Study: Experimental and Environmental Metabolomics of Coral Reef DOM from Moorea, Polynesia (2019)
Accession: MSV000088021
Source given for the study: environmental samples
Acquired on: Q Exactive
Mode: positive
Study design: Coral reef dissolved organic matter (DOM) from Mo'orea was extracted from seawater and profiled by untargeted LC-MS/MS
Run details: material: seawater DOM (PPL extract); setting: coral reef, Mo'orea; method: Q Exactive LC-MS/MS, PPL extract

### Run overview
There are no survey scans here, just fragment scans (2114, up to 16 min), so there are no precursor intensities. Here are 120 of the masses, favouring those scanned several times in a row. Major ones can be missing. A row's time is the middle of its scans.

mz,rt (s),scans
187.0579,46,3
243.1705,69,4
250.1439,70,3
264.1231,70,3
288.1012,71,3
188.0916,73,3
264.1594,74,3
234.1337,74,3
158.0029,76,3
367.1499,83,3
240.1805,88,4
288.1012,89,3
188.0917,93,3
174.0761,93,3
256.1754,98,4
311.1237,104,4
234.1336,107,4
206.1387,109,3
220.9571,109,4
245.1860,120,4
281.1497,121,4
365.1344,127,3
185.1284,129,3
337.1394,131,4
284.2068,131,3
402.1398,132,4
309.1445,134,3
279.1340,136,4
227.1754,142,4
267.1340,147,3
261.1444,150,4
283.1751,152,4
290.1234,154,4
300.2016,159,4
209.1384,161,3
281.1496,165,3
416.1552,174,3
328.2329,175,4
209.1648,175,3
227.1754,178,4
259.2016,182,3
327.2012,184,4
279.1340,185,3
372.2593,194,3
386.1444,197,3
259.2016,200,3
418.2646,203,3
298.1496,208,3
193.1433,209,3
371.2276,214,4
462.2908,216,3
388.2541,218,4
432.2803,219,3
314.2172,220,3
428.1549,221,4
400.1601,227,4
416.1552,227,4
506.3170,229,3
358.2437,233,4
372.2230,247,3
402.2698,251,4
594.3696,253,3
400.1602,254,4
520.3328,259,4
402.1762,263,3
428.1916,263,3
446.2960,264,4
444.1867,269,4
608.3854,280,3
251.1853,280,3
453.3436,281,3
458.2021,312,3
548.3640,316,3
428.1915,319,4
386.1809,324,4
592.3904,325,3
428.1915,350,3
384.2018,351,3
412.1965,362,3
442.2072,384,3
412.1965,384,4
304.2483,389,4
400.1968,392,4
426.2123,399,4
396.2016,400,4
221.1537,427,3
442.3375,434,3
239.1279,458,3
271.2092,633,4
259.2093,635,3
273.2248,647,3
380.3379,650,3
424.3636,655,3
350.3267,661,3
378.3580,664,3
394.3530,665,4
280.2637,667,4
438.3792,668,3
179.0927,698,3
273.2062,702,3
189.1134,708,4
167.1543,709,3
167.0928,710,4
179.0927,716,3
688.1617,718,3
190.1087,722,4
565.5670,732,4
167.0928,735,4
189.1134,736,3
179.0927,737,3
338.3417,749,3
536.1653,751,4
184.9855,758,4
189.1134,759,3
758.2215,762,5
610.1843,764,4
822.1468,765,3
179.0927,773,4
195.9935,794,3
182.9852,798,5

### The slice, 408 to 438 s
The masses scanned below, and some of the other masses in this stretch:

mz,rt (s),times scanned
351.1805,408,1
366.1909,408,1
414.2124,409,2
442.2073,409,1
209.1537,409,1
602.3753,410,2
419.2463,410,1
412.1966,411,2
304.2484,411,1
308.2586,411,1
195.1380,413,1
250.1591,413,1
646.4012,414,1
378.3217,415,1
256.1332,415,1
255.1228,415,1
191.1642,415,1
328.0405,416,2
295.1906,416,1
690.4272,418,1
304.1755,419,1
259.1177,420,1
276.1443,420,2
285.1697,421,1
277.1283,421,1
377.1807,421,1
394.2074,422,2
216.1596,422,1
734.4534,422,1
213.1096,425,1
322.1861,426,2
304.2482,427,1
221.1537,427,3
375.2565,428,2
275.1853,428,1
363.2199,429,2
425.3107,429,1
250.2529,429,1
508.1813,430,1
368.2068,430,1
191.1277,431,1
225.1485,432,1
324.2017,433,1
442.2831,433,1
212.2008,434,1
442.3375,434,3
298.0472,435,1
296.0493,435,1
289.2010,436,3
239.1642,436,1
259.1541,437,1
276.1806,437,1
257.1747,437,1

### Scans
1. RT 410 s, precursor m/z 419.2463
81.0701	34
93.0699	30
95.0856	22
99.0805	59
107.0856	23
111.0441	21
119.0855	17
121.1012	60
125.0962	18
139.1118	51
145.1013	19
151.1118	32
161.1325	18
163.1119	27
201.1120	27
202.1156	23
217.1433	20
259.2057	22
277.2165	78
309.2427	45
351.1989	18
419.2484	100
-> Likely formula C20H32O8 ([M+NH4]+, ion C20H36NO8+). What was isolated is the M+1 isotope of that ion.

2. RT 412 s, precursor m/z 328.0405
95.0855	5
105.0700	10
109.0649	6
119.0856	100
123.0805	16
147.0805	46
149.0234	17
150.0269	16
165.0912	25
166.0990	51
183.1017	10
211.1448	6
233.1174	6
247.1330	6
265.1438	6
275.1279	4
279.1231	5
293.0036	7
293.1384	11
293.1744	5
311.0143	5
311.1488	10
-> By mass alone: 123.0805 C8H11O+, 119.0856 C9H11+, 109.0649 C7H9O+, 105.0700 C8H9+, 95.0855 C7H11+. Candidate ion formulas, none certain: C14H15ClNO4S+, score 0.37. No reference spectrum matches.

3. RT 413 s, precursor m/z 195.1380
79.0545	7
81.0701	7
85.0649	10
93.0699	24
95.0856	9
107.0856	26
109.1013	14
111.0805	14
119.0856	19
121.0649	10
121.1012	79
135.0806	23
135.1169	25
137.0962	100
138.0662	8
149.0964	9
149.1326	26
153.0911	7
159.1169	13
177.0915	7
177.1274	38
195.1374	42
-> The ion is C12H19O2+.
Assigned peaks:
195.1374: C12H19O2+ precursor
177.1274: C12H17O+ loss of H2O
159.1169: C12H15+ loss of 2 H2O
153.0911: C9H13O2+ loss of C3H6
149.1326: C11H17+ loss of CH2O2
149.0964: C10H13O+ loss of C2H6O
137.0962: C9H13O+ loss of C3H6O
135.1169: C10H15+ loss of C2H4O2
135.0806: C9H11O+ loss of C3H8O
121.1012: C9H13+ loss of C3H6O2
121.0649: C8H9O+ loss of C4H10O
119.0856: C9H11+ loss of C3H8O2
111.0805: C7H11O+ loss of C5H8O
109.1013: C8H13+ loss of C4H6O2
107.0856: C8H11+ loss of C4H8O2
95.0856: C7H11+ loss of C5H8O2
93.0699: C7H9+ loss of C5H10O2
85.0649: C5H9O+ loss of C7H10O
81.0701: C6H9+ loss of C6H10O2
79.0545: C6H7+ loss of C6H12O2

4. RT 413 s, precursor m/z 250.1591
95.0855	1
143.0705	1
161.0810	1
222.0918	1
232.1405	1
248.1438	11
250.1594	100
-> Tentative composition C18H20N+.

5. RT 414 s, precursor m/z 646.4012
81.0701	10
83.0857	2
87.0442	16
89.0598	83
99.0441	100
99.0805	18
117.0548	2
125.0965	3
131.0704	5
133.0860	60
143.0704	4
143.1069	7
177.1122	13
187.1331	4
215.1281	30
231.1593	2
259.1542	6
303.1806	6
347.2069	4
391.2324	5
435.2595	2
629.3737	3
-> Likely formula C29H56O14 ([M+NH4]+, ion C29H60NO14+). Class: Carboxylic acids and derivatives.
Assigned peaks:
347.2069: C17H31O7+
303.1806: C15H27O6+
259.1542: C13H23O5+
215.1281: C11H19O4+
177.1122: C8H17O4+
143.1069: C8H15O2+
133.0860: C6H13O3+
131.0704: C6H11O3+
99.0805: C6H11O+
99.0441: C5H7O2+
89.0598: C4H9O2+
87.0442: C4H7O2+
81.0701: C6H9+
Chance of each structure for C29H56O14 [M+NH4]+:
C#CCOCCOCCOCCOCCOCCOCCOCCOCCOCCOCCOCCOCCOCCO: 21%
other: 79%

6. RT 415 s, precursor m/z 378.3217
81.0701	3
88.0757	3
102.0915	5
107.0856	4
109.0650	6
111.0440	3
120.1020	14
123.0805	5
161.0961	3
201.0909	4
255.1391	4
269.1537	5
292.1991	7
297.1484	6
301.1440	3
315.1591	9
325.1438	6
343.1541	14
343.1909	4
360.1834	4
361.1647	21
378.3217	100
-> By mass alone: 123.0805 C8H11O+, 120.1020 C5H14NO2+, 111.0440 C6H7O2+, 109.0650 C7H9O+, 107.0856 C8H11+, 102.0915 C5H12NO+, 88.0757 C4H10NO+, 81.0701 C6H9+. Formula: undetermined. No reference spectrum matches.

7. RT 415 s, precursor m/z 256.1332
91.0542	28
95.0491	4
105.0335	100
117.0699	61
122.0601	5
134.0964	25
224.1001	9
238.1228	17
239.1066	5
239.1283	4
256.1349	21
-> N-Benzoyl-L-phenylalaninol, C16H17NO2, [M+H]+, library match (level 2). SMILES O=C(NC(CO)Cc1ccccc1)c1ccccc1.
Assigned peaks:
256.1349: C16H18NO2+ precursor
239.1066: C16H15O2+ loss of NH3
238.1228: C16H16NO+ loss of H2O
134.0964: C9H12N+ loss of C7H6O2
122.0601: C7H8NO+ (*NC(=O)c1ccccc1)
117.0699: C9H9+ loss of C7H9NO2
105.0335: C7H5O+ benzoyl
95.0491: C6H7O+ loss of C10H11NO
91.0542: C7H7+ benzyl/tropylium

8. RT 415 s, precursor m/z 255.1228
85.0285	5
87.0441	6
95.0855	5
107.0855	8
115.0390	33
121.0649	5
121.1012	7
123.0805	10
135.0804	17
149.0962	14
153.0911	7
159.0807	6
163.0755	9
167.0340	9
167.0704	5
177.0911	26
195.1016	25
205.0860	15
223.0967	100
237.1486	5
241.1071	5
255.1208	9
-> The ion is C13H19O5+.
Assigned peaks:
255.1208: C13H19O5+ precursor
241.1071: C12H17O5+ loss of CH2
223.0967: C12H15O4+ loss of CH4O
205.0860: C12H13O3+
195.1016: C11H15O3+ loss of C2H4O2
177.0911: C11H13O2+ loss of C2H6O3
167.0704: C9H11O3+ loss of C4H8O2
167.0340: C8H7O4+ loss of C5H12O
163.0755: C10H11O2+ loss of C3H8O3
159.0807: C11H11O+
153.0911: C9H13O2+ loss of C4H6O3
149.0962: C10H13O+ loss of C3H6O4
135.0804: C9H11O+ loss of C4H8O4
123.0805: C8H11O+ loss of C5H8O4
121.1012: C9H13+ loss of C4H6O5
121.0649: C8H9O+ loss of C5H10O4
115.0390: C5H7O3+ loss of C8H12O2
107.0855: C8H11+ loss of C5H8O5
95.0855: C7H11+ loss of C6H8O5
87.0441: C4H7O2+ loss of C9H12O3
85.0285: C4H5O2+ loss of C9H14O3

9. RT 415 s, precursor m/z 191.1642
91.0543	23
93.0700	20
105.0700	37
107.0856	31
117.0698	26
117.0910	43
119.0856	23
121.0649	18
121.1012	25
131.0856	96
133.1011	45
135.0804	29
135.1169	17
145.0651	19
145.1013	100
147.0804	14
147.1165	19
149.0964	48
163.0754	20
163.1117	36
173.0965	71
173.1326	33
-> Likely formula C10H22O3 ([M+H]+, ion C10H23O3+). Much of the strong signal is not assigned to this ion.

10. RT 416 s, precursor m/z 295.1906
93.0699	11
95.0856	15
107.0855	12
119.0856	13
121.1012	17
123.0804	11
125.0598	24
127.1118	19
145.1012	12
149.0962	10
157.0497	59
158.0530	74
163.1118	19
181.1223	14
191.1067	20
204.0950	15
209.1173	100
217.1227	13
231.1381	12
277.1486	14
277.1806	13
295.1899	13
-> Likely formula C17H26O4 ([M+H]+, ion C17H27O4+).
Assigned peaks:
295.1899: C17H27O4+ precursor
277.1806: C17H25O3+ loss of H2O
231.1381: C15H19O2+
217.1227: C14H17O2+
209.1173: C12H17O3+ loss of C5H10O
191.1067: C12H15O2+ loss of C5H12O2
181.1223: C11H17O2+ loss of C6H10O2
163.1118: C11H15O+ loss of C6H12O3
157.0497: C7H9O4+ loss of C10H18
149.0962: C10H13O+ loss of C7H14O3
145.1012: C11H13+ loss of C6H14O4
127.1118: C8H15O+ loss of C9H12O3
125.0598: C7H9O2+ loss of C10H18O2
123.0804: C8H11O+ loss of C9H16O3
121.1012: C9H13+ loss of C8H14O4
119.0856: C9H11+ loss of C8H16O4
107.0855: C8H11+ loss of C9H16O4
95.0856: C7H11+
93.0699: C7H9+

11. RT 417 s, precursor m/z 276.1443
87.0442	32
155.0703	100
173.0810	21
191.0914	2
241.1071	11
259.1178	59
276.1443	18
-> The ion is C12H22NO6+.
Assigned peaks:
276.1443: C12H22NO6+ precursor
259.1178: C12H19O6+ loss of NH3
241.1071: C12H17O5+ loss of H2O + NH3
173.0810: C8H13O4+ loss of C4H9NO2
155.0703: C8H11O3+ loss of C4H11NO3
87.0442: C4H7O2+ loss of C8H15NO4

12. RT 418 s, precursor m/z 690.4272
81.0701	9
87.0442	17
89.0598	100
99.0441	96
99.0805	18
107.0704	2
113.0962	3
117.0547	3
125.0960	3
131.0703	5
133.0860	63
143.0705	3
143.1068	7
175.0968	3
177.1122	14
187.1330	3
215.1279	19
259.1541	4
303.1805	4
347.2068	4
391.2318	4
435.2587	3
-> Likely formula C31H60O15 ([M+NH4]+, ion C31H64NO15+).
Assigned peaks:
303.1805: C15H27O6+
215.1279: C11H19O4+
177.1122: C8H17O4+
143.1068: C8H15O2+
133.0860: C6H13O3+
131.0703: C6H11O3+
99.0805: C6H11O+
99.0441: C5H7O2+
89.0598: C4H9O2+
87.0442: C4H7O2+
81.0701: C6H9+
Chance of each structure for C31H60O15 [M+NH4]+:
C#CCOCCOCCOCCOCCOCCOCCOCCOCCOCCOCCOCCOCCOCCOCCO: 19%
C=CC(=O)OCCOCCOCCOCCOCCOCCOCCOCCOCCOCCOCCOCCOCCOCC: 6%
other: 75%

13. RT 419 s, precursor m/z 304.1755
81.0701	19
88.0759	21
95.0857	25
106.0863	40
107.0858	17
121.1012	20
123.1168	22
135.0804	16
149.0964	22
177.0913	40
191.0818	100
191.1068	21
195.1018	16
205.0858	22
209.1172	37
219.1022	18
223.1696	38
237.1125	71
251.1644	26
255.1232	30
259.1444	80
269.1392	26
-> The ion is C14H26NO6+.
Assigned peaks:
269.1392: C14H21O5+ loss of H2O + NH3
255.1232: C13H19O5+
237.1125: C13H17O4+
219.1022: C13H15O3+
209.1172: C12H17O3+
205.0858: C12H13O3+
195.1018: C11H15O3+
191.1068: C12H15O2+
177.0913: C11H13O2+
149.0964: C10H13O+
135.0804: C9H11O+
123.1168: C9H15+ loss of C5H11NO6
121.1012: C9H13+ loss of C5H13NO6
107.0858: C8H11+ loss of C6H15NO6
95.0857: C7H11+
81.0701: C6H9+

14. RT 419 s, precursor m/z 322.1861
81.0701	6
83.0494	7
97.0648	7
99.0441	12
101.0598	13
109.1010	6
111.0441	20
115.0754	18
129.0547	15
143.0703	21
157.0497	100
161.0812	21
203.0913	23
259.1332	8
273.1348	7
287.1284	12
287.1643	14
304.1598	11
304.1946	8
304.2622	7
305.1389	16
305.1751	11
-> Likely formula C14H24O7 ([M+NH4]+, ion C14H28NO7+).
Assigned peaks:
203.0913: C9H15O5+ loss of C5H13NO2
161.0812: C7H13O4+ loss of C7H15NO3
157.0497: C7H9O4+
143.0703: C7H11O3+ loss of C7H17NO4
129.0547: C6H9O3+ loss of C8H19NO4
115.0754: C6H11O2+
111.0441: C6H7O2+
109.1010: C8H13+
101.0598: C5H9O2+
99.0441: C5H7O2+
97.0648: C6H9O+
83.0494: C5H7O+
81.0701: C6H9+

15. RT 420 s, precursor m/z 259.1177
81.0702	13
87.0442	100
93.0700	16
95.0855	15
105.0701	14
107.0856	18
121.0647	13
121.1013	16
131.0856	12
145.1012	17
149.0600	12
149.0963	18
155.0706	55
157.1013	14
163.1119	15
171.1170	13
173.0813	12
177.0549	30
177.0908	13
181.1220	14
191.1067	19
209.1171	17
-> Likely formula C12H18O6 ([M+H]+, ion C12H19O6+). A better scan would help confirm this.
Assigned peaks:
181.1220: C11H17O2+ loss of CH2O4
177.0908: C11H13O2+
177.0549: C10H9O3+
173.0813: C8H13O4+ loss of C4H6O2
163.1119: C11H15O+ loss of CH4O5
155.0706: C8H11O3+ loss of C4H8O3
149.0963: C10H13O+ loss of C2H6O5
149.0600: C9H9O2+
145.1012: C11H13+
131.0856: C10H11+
121.1013: C9H13+ loss of C3H6O6
121.0647: C8H9O+ loss of C4H10O5
107.0856: C8H11+ loss of C4H8O6
105.0701: C8H9+ loss of C4H10O6
95.0855: C7H11+ loss of C5H8O6
93.0700: C7H9+ loss of C5H10O6
87.0442: C4H7O2+ loss of C8H12O4
81.0702: C6H9+ loss of C6H10O6

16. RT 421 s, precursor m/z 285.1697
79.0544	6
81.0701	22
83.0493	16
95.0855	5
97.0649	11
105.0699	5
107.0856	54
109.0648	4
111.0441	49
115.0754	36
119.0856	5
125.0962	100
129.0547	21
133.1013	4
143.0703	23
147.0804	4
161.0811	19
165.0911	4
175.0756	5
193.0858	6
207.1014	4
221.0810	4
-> The ion is C15H25O5+.
Assigned peaks:
207.1014: C12H15O3+
161.0811: C7H13O4+ loss of C8H12O
143.0703: C7H11O3+ loss of C8H14O2
133.1013: C10H13+ loss of C5H12O5
129.0547: C6H9O3+ loss of C9H16O2
125.0962: C8H13O+ loss of C7H12O4
119.0856: C9H11+ loss of C6H14O5
115.0754: C6H11O2+ loss of C9H14O3
111.0441: C6H7O2+ loss of C9H18O3
109.0648: C7H9O+ loss of C8H16O4
107.0856: C8H11+ loss of C7H14O5
105.0699: C8H9+ loss of C7H16O5
97.0649: C6H9O+ loss of C9H16O4
95.0855: C7H11+ loss of C8H14O5
83.0493: C5H7O+
81.0701: C6H9+
79.0544: C6H7+

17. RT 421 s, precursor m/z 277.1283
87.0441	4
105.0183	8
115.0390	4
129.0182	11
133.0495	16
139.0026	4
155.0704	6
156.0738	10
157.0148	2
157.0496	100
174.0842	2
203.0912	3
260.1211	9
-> [M+H]+, C12H20O7, O(CC)C(=O)CC(O)(CC(=O)OCC)C(=O)OCC, Triethyl citrate [level 2].
Assigned peaks:
203.0912: C9H15O5+ loss of C3H6O2
157.0496: C7H9O4+ loss of C5H12O3
133.0495: C5H9O4+ loss of C7H12O3
129.0182: C5H5O4+ loss of C7H16O3
115.0390: C5H7O3+ loss of C7H14O4
105.0183: C3H5O4+ loss of C9H16O3

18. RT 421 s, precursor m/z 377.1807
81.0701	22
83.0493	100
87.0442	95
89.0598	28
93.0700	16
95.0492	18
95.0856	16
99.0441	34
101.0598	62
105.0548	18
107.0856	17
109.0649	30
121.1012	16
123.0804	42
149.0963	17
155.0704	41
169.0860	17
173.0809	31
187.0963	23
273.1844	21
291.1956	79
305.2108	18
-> Likely formula C17H28O9 ([M+H]+, ion C17H29O9+). A better scan would help confirm this.
Assigned peaks:
187.0963: C9H15O4+ loss of C8H14O5
173.0809: C8H13O4+
169.0860: C9H13O3+
155.0704: C8H11O3+
149.0963: C10H13O+
123.0804: C8H11O+
121.1012: C9H13+
109.0649: C7H9O+
107.0856: C8H11+
105.0548: C4H9O3+
101.0598: C5H9O2+
99.0441: C5H7O2+
95.0856: C7H11+
95.0492: C6H7O+
93.0700: C7H9+
89.0598: C4H9O2+
87.0442: C4H7O2+
83.0493: C5H7O+
81.0701: C6H9+

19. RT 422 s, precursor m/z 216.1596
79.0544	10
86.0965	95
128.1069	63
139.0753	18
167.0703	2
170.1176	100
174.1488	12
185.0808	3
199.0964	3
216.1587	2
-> C11H21NO3, seen as [M+H]+; assigned to Ethyl 3-(N-butylacetamido)propionate, CCCCN(CCC(=O)OCC)C(C)=O.
Assigned peaks:
216.1587: C11H22NO3+ precursor
174.1488: C9H20NO2+ loss of C2H2O
170.1176: C9H16NO2+ loss of C2H6O
139.0753: C8H11O2+
128.1069: C7H14NO+ (*CN(CCCC)C(C)=O)
86.0965: C5H12N+ loss of C6H10O3
79.0544: C6H7+
Chance of each structure for C11H21NO3 [M+H]+:
Ethyl 3-(N-butylacetamido)propionate, CCCCN(CCC(=O)OCC)C(C)=O: 95%
other: 5%

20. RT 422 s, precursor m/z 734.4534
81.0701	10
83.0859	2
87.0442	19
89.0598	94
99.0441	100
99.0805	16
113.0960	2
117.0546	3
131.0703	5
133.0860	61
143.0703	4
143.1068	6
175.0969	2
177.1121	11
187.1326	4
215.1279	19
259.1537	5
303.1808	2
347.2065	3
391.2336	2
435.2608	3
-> Likely formula C33H64O16 ([M+NH4]+, ion C33H68NO16+).
Assigned peaks:
259.1537: C13H23O5+
215.1279: C11H19O4+
177.1121: C8H17O4+
143.1068: C8H15O2+
133.0860: C6H13O3+
131.0703: C6H11O3+
99.0805: C6H11O+
99.0441: C5H7O2+
89.0598: C4H9O2+
87.0442: C4H7O2+
81.0701: C6H9+

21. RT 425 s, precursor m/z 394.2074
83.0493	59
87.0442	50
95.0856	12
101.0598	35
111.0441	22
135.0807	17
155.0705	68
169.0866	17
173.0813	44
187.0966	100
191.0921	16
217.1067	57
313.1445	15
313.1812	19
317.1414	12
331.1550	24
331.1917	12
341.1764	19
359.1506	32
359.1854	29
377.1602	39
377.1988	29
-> Likely formula C17H28O9 ([M+NH4]+, ion C17H32NO9+).
Assigned peaks:
217.1067: C10H17O5+ loss of C7H15NO4
191.0921: C8H15O5+
187.0966: C9H15O4+
173.0813: C8H13O4+
169.0866: C9H13O3+
155.0705: C8H11O3+
135.0807: C9H11O+
111.0441: C6H7O2+
101.0598: C5H9O2+
95.0856: C7H11+
87.0442: C4H7O2+
83.0493: C5H7O+

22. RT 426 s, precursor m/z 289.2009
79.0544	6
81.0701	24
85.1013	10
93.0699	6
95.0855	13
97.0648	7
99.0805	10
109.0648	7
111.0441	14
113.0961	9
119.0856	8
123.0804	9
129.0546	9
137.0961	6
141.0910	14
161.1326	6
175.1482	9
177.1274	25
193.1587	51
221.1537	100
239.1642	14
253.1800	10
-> Likely formula C15H28O5 ([M+H]+, ion C15H29O5+).
Assigned peaks:
253.1800: C15H25O3+ loss of 2 H2O
239.1642: C14H23O3+
221.1537: C14H21O2+
193.1587: C13H21O+
177.1274: C12H17O+
175.1482: C13H19+
161.1326: C12H17+
141.0910: C8H13O2+ loss of C7H16O3
137.0961: C9H13O+
129.0546: C6H9O3+ loss of C9H20O2
123.0804: C8H11O+
119.0856: C9H11+
113.0961: C7H13O+ loss of C8H16O4
111.0441: C6H7O2+
109.0648: C7H9O+
99.0805: C6H11O+ loss of C9H18O4
97.0648: C6H9O+ loss of C9H20O4
95.0855: C7H11+ loss of C8H18O5
93.0699: C7H9+
85.1013: C6H13+
81.0701: C6H9+
79.0544: C6H7+

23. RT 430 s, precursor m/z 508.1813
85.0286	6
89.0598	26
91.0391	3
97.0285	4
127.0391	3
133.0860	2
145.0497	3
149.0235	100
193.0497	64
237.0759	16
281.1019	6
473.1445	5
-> Likely formula C24H26O11 ([M+NH4]+, ion C24H30NO11+).
Assigned peaks:
473.1445: C24H25O10+ loss of H2O + NH3
281.1019: C14H17O6+
237.0759: C12H13O5+
193.0497: C10H9O4+
149.0235: C8H5O3+
89.0598: C4H9O2+
85.0286: C4H5O2+

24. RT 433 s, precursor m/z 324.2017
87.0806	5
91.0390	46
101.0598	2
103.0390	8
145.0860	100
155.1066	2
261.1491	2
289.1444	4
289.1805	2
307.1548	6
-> Likely formula C14H26O7 ([M+NH4]+, ion C14H30NO7+).
Assigned peaks:
145.0860: C7H13O3+ loss of C7H17NO4
103.0390: C4H7O3+
91.0390: C3H7O3+
87.0806: C5H11O+

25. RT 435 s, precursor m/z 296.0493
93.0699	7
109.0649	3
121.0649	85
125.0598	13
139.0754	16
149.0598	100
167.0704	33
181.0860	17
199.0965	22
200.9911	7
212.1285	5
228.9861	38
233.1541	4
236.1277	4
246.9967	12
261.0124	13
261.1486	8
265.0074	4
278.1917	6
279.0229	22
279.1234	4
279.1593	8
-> Tentative composition C10H19BrNO4+.
Assigned peaks:
279.0229: C10H16BrO4+ loss of NH3
265.0074: C9H14BrO4+ loss of CH5N
261.0124: C10H14BrO3+ loss of H2O + NH3
246.9967: C9H12BrO3+
228.9861: C9H10BrO2+
200.9911: C8H10BrO+
149.0598: C9H9O2+
139.0754: C8H11O2+
125.0598: C7H9O2+
121.0649: C8H9O+
93.0699: C7H9+

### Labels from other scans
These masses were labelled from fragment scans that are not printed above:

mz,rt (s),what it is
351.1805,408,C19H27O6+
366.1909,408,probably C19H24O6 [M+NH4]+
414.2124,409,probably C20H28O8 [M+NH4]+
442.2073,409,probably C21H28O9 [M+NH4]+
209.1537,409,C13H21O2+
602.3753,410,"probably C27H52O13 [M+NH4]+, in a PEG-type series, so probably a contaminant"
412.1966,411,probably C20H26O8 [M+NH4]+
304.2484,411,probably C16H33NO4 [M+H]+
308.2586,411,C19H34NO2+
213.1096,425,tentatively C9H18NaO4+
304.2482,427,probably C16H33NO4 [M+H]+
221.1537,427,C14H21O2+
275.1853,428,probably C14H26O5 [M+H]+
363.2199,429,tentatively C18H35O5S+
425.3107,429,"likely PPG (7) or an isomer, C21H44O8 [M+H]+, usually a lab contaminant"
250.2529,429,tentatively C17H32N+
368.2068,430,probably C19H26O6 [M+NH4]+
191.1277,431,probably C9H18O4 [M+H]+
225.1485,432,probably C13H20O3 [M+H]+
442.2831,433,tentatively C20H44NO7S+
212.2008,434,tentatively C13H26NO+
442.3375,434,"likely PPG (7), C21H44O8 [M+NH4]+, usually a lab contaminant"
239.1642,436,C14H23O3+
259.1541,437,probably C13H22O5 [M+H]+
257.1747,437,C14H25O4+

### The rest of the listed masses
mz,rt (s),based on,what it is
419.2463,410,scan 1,perhaps an isotope peak of C20H36NO8+
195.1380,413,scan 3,C12H19O2+
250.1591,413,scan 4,tentatively C18H20N+
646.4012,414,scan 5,"probably C29H56O14 [M+NH4]+, in a PEG-type series, so probably a contaminant"
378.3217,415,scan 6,unassigned
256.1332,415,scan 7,"putatively N-Benzoyl-L-phenylalaninol, C16H17NO2 [M+H]+"
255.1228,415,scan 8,C13H19O5+
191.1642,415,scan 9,probably C10H22O3 [M+H]+ (the spectrum may be mixed)
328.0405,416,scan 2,unassigned
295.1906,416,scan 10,probably C17H26O4 [M+H]+
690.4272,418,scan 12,"probably C31H60O15 [M+NH4]+, in a PEG-type series, so probably a contaminant"
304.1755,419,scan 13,C14H26NO6+
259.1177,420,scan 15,probably C12H18O6 [M+H]+
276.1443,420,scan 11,C12H22NO6+
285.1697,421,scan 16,C15H25O5+
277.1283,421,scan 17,"putatively Triethyl citrate, C12H20O7 [M+H]+, usually a lab contaminant"
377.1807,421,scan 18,probably C17H28O9 [M+H]+
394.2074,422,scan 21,probably C17H28O9 [M+NH4]+
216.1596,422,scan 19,"Ethyl 3-(N-butylacetamido)propionate, C11H21NO3 [M+H]+"
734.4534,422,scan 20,"probably C33H64O16 [M+NH4]+, in a PEG-type series, so probably a contaminant"
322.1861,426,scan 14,probably C14H24O7 [M+NH4]+
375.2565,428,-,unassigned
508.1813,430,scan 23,probably C24H26O11 [M+NH4]+
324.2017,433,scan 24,probably C14H26O7 [M+NH4]+
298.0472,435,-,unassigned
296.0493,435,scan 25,tentatively C10H19BrNO4+
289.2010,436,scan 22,probably C15H28O5 [M+H]+
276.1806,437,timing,probably [M+NH4]+ of the molecule that gives 259.1541 (C13H22O5)

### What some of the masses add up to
- At 437 s, 2 masses probably come from one molecule, C13H22O5: 259.1541 [M+H]+ and 276.1806 [M+NH4]+.